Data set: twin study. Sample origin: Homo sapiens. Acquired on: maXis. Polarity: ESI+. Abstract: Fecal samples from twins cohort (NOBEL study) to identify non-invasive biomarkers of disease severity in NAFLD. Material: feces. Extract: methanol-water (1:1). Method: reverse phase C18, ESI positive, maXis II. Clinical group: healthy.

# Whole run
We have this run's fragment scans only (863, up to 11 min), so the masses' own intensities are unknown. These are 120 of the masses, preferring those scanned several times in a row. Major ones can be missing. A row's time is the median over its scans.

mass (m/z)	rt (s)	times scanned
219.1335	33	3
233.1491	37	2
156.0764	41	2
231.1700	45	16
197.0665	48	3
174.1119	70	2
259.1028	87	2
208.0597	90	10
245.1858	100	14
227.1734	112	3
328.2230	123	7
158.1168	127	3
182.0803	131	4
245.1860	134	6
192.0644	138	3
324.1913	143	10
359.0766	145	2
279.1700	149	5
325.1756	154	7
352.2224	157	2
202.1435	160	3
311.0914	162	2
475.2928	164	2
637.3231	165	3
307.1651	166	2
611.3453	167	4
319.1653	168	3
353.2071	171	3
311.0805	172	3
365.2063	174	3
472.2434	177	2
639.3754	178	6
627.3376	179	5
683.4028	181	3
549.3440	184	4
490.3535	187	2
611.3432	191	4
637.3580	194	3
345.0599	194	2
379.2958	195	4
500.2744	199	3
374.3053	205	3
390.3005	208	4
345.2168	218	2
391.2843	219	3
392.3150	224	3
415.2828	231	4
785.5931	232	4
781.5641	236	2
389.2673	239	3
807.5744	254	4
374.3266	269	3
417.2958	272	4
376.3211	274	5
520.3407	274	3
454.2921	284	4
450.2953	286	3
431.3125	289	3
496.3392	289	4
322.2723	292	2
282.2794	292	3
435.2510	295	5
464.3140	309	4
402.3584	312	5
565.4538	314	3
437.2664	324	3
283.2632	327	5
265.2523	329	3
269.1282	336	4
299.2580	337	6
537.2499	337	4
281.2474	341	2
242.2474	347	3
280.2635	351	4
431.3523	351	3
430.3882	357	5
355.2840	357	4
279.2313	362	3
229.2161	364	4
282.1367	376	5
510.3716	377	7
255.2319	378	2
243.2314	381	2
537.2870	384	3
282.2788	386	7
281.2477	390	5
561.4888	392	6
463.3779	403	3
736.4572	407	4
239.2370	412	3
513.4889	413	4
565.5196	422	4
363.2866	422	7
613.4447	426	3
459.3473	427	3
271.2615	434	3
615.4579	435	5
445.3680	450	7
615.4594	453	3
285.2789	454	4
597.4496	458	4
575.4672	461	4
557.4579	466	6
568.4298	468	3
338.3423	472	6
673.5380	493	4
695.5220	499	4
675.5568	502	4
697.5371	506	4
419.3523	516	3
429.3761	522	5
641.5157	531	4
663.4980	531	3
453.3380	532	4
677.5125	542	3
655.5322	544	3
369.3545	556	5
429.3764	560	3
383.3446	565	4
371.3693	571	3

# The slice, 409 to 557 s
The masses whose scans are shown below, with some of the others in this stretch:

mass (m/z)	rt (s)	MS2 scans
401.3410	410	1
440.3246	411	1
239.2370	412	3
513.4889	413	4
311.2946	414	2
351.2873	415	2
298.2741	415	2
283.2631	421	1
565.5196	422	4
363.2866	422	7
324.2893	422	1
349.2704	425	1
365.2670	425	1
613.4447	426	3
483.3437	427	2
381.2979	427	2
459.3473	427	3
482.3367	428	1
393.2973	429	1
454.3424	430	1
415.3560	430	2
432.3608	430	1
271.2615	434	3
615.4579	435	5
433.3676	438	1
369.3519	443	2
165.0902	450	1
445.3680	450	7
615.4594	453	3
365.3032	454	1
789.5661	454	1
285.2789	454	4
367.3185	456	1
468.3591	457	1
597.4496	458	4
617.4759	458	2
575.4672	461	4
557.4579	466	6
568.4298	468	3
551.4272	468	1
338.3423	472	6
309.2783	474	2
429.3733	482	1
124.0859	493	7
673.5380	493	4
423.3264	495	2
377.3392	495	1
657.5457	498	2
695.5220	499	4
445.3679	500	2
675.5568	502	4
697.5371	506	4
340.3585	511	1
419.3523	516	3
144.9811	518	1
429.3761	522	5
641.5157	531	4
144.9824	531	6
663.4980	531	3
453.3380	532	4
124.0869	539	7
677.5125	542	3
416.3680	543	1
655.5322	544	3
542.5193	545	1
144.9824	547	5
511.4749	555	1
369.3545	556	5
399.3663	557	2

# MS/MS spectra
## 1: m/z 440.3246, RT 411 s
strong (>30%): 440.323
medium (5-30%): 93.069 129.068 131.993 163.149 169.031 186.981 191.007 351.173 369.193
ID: No confident formula. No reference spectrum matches.

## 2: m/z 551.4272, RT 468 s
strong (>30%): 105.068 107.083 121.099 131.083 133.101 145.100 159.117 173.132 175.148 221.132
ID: Ion formula probably C40H55O+. A better scan would help confirm this.

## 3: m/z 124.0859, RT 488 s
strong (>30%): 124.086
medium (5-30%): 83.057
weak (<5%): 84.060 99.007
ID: Composition C6H10N3+; not identified further. A better scan would help confirm this.

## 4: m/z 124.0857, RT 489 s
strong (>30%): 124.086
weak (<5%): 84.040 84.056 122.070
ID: Ion C6H10N3+, likely [M+H]+ of C6H9N3; structure open.

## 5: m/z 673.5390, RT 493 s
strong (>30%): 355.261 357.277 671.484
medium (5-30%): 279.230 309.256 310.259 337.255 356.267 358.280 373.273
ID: Likely CCCCCCCCC=CCCCCCCCC(=O)OC1CCC2(C)C(C1)CC(O)C1C2CC(O)C2(C)C(C(C)CCC(=O)O)CCC12 or a close isomer (C42H72O6, [M+H]+). (p = 0.78). Likely class: Steroids and steroid derivatives.
Chance of each structure for C42H72O6 [M+H]+:
- CCCCCCCCC=CCCCCCCCC(=O)OC1CCC2(C)C(C1)CC(O)C1C2CC(O)C2(C)C(C(C)CCC(=O)O)CCC12: 8%
- CCCCCCC(O)CC=CCCCCCCCC(=O)OC1CCC2(C)C(CCC3C2CC(O)C2(C)C(C(C)CCC(=O)O)CCC32)C1 (in silico): 3%
- none of these: 89%

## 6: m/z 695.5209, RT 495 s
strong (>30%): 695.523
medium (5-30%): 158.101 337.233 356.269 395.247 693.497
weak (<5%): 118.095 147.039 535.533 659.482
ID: Ion formula probably C42H72NaO6+. This ion alone may not settle the call.

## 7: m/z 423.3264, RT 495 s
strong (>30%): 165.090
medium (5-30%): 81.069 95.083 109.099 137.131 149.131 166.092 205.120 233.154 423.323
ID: Composition C29H43O2+; not identified further. A better scan would help confirm this. (p = 0.93).
Chance of each structure for C29H42O2 [M+H]+:
- CC(C)=CCCC(C)=CC=CC(C)=CCCC1(C)CCc2c(C)c(O)c(C)c(C)c2O1: 12%
- none of these: 88%

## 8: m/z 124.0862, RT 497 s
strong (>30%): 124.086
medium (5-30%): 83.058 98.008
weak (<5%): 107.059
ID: Precursor loses NH3 to 107.059. Composition C6H10N3+; not identified further. A better scan would help confirm this.

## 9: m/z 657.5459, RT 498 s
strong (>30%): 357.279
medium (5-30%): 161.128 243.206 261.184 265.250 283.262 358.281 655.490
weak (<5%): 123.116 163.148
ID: Ion C42H73O5+, likely [M+H]+ of C42H72O5; structure open. (p = 0.90) Likely class: Steroids and steroid derivatives.

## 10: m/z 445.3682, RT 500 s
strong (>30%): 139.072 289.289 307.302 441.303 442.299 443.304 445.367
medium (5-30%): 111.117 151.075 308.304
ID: Ion formula probably C29H49O3+.

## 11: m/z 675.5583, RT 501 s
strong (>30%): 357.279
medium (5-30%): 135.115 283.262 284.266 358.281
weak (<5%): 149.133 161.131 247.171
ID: Composition C42H75O6+; not identified further. A better scan would help confirm this. (p = 0.91)

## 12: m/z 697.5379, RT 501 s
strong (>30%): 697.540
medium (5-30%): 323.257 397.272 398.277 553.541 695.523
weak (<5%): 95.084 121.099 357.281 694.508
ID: Ion formula probably C42H74NaO6+. This ion alone may not settle the call.

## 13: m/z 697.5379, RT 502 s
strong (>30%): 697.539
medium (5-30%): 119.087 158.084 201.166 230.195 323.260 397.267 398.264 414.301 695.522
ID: Ion formula probably C42H74NaO6+. This ion alone may not settle the call.

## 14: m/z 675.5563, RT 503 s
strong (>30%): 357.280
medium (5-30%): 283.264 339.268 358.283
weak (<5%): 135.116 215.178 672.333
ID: Ion C42H75O6+, likely [M+H]+ of C42H74O6; structure open. (p = 0.86). Likely class: Steroids and steroid derivatives.
Chance of each structure for C42H74O6 [M+H]+:
- CCCCCCC(O)CCCCCCCCCCC(=O)OC1CCC2(C)C(CCC3C2CC(O)C2(C)C(C(C)CCC(=O)O)CCC32)C1 (in silico): 8%
- CCCCCCC(O)CCCCCCCCCCC(=O)OC1CCC2(C)C(C1)CC(O)C1C2CCC2(C)C(C(C)CCC(=O)O)CCC12 (in silico): 6%
- none of these: 86%

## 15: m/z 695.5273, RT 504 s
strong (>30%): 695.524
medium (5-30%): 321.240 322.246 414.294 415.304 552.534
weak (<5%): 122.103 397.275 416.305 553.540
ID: No confident formula. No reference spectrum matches.

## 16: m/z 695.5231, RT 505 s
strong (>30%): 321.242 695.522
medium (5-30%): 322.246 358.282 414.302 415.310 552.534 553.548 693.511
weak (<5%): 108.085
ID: Ion formula probably C44H71O6+. This ion alone may not settle the call.

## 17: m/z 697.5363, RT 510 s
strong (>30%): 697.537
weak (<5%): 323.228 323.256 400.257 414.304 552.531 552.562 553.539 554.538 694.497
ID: Elutes with scan 14, and together they fit one molecule, C42H74O6, as [M+H]+ there and [M+Na]+ here. That would make the ion C42H74NaO6+.

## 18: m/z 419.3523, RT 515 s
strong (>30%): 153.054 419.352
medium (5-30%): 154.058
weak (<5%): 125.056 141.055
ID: Ion formula probably C27H47O3+. A better scan would help confirm this. (p = 0.73)

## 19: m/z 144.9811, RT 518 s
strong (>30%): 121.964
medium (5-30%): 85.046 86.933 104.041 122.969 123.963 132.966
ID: Reads as inorganic or metal-containing ion. (p = 0.80)

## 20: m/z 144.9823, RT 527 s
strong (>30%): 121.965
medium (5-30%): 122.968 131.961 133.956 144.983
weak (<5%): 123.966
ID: Reads as inorganic or metal-containing ion. (p = 0.80)

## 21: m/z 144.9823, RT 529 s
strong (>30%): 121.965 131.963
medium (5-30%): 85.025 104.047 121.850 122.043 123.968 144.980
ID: Reads as inorganic or metal-containing ion. (p = 0.80)

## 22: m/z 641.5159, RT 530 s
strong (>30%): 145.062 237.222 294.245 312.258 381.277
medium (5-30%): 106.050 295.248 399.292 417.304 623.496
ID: Low-mass fragments fit 106.050 C3H8NO3+. No confident formula. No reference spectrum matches.

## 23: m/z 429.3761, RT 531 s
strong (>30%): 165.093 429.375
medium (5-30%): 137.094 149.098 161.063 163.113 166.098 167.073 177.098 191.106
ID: No confident formula. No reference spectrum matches.

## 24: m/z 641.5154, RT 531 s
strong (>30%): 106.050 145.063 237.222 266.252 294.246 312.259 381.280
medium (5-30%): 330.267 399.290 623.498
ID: Low-mass fragments fit 106.050 C3H8NO3+. No confident formula. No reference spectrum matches.

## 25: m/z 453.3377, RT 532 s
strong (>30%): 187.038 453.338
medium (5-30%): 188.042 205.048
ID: Ion formula probably C30H45O3+. A better scan would help confirm this. (p = 0.69)

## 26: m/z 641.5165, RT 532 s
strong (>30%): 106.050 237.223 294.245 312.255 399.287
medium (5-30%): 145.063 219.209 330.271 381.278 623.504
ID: Precursor loses H2O to 623.504. Low-mass fragments fit 106.050 C3H8NO3+. No confident formula. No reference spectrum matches.

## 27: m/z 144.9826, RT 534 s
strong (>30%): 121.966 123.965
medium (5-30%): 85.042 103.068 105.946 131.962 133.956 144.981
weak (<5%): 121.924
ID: Ion formula probably C5H2N2NaS+. A better scan would help confirm this. Much of the strong signal is not assigned to this ion.

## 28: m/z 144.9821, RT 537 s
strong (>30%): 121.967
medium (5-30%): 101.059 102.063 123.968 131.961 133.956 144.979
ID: Reads as inorganic or metal-containing ion. (p = 0.80)

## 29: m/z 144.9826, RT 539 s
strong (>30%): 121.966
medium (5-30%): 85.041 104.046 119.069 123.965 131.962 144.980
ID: Reads as inorganic or metal-containing ion. (p = 0.80)

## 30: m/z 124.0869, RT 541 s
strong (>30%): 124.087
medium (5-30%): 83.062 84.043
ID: Composition C6H10N3+; not identified further. A better scan would help confirm this.

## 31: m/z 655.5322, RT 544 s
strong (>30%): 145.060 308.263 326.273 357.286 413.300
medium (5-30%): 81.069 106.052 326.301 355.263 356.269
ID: Ion formula probably C42H71O5+. A better scan would help confirm this. Much of the strong signal is not assigned to this ion.

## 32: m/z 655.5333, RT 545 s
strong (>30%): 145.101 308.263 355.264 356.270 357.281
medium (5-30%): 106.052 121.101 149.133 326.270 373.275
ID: Low-mass fragments fit 145.101 C11H13+, 121.101 C9H13+. No confident formula. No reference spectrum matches.

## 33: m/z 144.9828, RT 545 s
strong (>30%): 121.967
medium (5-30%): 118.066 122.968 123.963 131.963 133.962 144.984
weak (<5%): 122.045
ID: Reads as inorganic or metal-containing ion. (p = 0.80)

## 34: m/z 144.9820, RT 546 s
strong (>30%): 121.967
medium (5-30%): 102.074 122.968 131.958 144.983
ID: Reads as inorganic or metal-containing ion. (p = 0.80)

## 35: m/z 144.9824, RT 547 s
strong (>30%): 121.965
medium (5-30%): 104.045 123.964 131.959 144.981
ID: Reads as inorganic or metal-containing ion. (p = 0.80)

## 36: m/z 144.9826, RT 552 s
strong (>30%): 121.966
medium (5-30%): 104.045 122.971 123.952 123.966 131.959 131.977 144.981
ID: Reads as inorganic or metal-containing ion. (p = 0.80)

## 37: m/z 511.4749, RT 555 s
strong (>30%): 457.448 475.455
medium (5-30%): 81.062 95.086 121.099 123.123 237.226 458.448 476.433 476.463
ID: Precursor loses 2 H2O to 475.455. Low-mass fragments fit 95.086 C7H11+. No confident formula. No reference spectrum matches.

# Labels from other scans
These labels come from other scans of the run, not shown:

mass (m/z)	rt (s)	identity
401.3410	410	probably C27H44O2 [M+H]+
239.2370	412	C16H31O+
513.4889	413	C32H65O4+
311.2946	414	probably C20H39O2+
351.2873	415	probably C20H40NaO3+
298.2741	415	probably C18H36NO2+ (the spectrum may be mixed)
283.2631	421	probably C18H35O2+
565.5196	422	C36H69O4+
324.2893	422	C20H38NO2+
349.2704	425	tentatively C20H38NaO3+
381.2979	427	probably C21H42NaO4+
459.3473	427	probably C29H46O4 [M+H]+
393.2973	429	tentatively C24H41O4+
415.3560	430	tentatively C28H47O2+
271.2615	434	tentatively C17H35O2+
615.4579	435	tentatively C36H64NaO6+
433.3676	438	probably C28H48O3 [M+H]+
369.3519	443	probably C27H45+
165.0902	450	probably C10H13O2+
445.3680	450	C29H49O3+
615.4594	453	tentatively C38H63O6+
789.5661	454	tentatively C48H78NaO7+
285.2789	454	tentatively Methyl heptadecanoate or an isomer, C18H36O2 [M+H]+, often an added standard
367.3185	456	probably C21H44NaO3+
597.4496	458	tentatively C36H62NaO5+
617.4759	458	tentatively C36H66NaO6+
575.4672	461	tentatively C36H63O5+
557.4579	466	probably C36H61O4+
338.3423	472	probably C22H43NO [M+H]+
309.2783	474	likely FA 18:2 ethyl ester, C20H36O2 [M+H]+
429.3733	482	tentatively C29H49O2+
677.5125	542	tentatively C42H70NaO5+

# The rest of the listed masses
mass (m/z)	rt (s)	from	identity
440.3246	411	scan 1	not assigned
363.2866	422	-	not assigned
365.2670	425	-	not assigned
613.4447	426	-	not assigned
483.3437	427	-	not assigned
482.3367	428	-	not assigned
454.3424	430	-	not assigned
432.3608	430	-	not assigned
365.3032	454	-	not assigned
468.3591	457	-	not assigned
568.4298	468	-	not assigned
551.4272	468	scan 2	tentatively C40H55O+
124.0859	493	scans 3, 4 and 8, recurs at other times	probably C6H9N3 [M+H]+ (perhaps background, or a peak's tail)
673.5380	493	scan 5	likely CCCCCCCCC=CCCCCCCCC(=O)OC1CCC2(C)C(C1)CC(O)C1C2CC(O)C2(C)C(C(C)CCC(=O)O)CCC12 or an isomer, C42H72O6 [M+H]+
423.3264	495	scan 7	probably C29H43O2+
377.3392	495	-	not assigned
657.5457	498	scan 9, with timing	probably [M+H-H2O]+ of the molecule that gives 675.5568 (C42H74O6)
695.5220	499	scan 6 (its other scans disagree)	tentatively C42H72NaO6+
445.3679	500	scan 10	tentatively C29H49O3+
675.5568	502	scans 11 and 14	probably C42H74O6 [M+H]+
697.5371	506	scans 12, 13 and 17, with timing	probably [M+Na]+ of the molecule that gives 675.5568 (C42H74O6)
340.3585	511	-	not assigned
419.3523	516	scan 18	tentatively C27H47O3+
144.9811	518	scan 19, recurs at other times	probably an inorganic or metal-containing ion (perhaps background, or a peak's tail)
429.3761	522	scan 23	not assigned
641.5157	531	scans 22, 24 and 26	not assigned
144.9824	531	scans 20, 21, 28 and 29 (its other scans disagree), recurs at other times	probably an inorganic or metal-containing ion (perhaps background, or a peak's tail)
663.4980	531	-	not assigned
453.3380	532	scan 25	tentatively C30H45O3+
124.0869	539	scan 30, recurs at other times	probably C6H10N3+ (perhaps background, or a peak's tail)
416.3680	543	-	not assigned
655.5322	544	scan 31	tentatively C42H71O5+ (the spectrum may be mixed)
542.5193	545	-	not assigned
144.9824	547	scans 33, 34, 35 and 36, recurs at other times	probably an inorganic or metal-containing ion (perhaps background, or a peak's tail)
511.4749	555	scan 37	not assigned
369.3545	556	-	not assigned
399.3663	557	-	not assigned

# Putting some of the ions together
- At 502 s, 3 masses probably come from one molecule, C42H74O6: 675.5568 [M+H]+, 697.5371 [M+Na]+ and 657.5457 [M+H-H2O]+.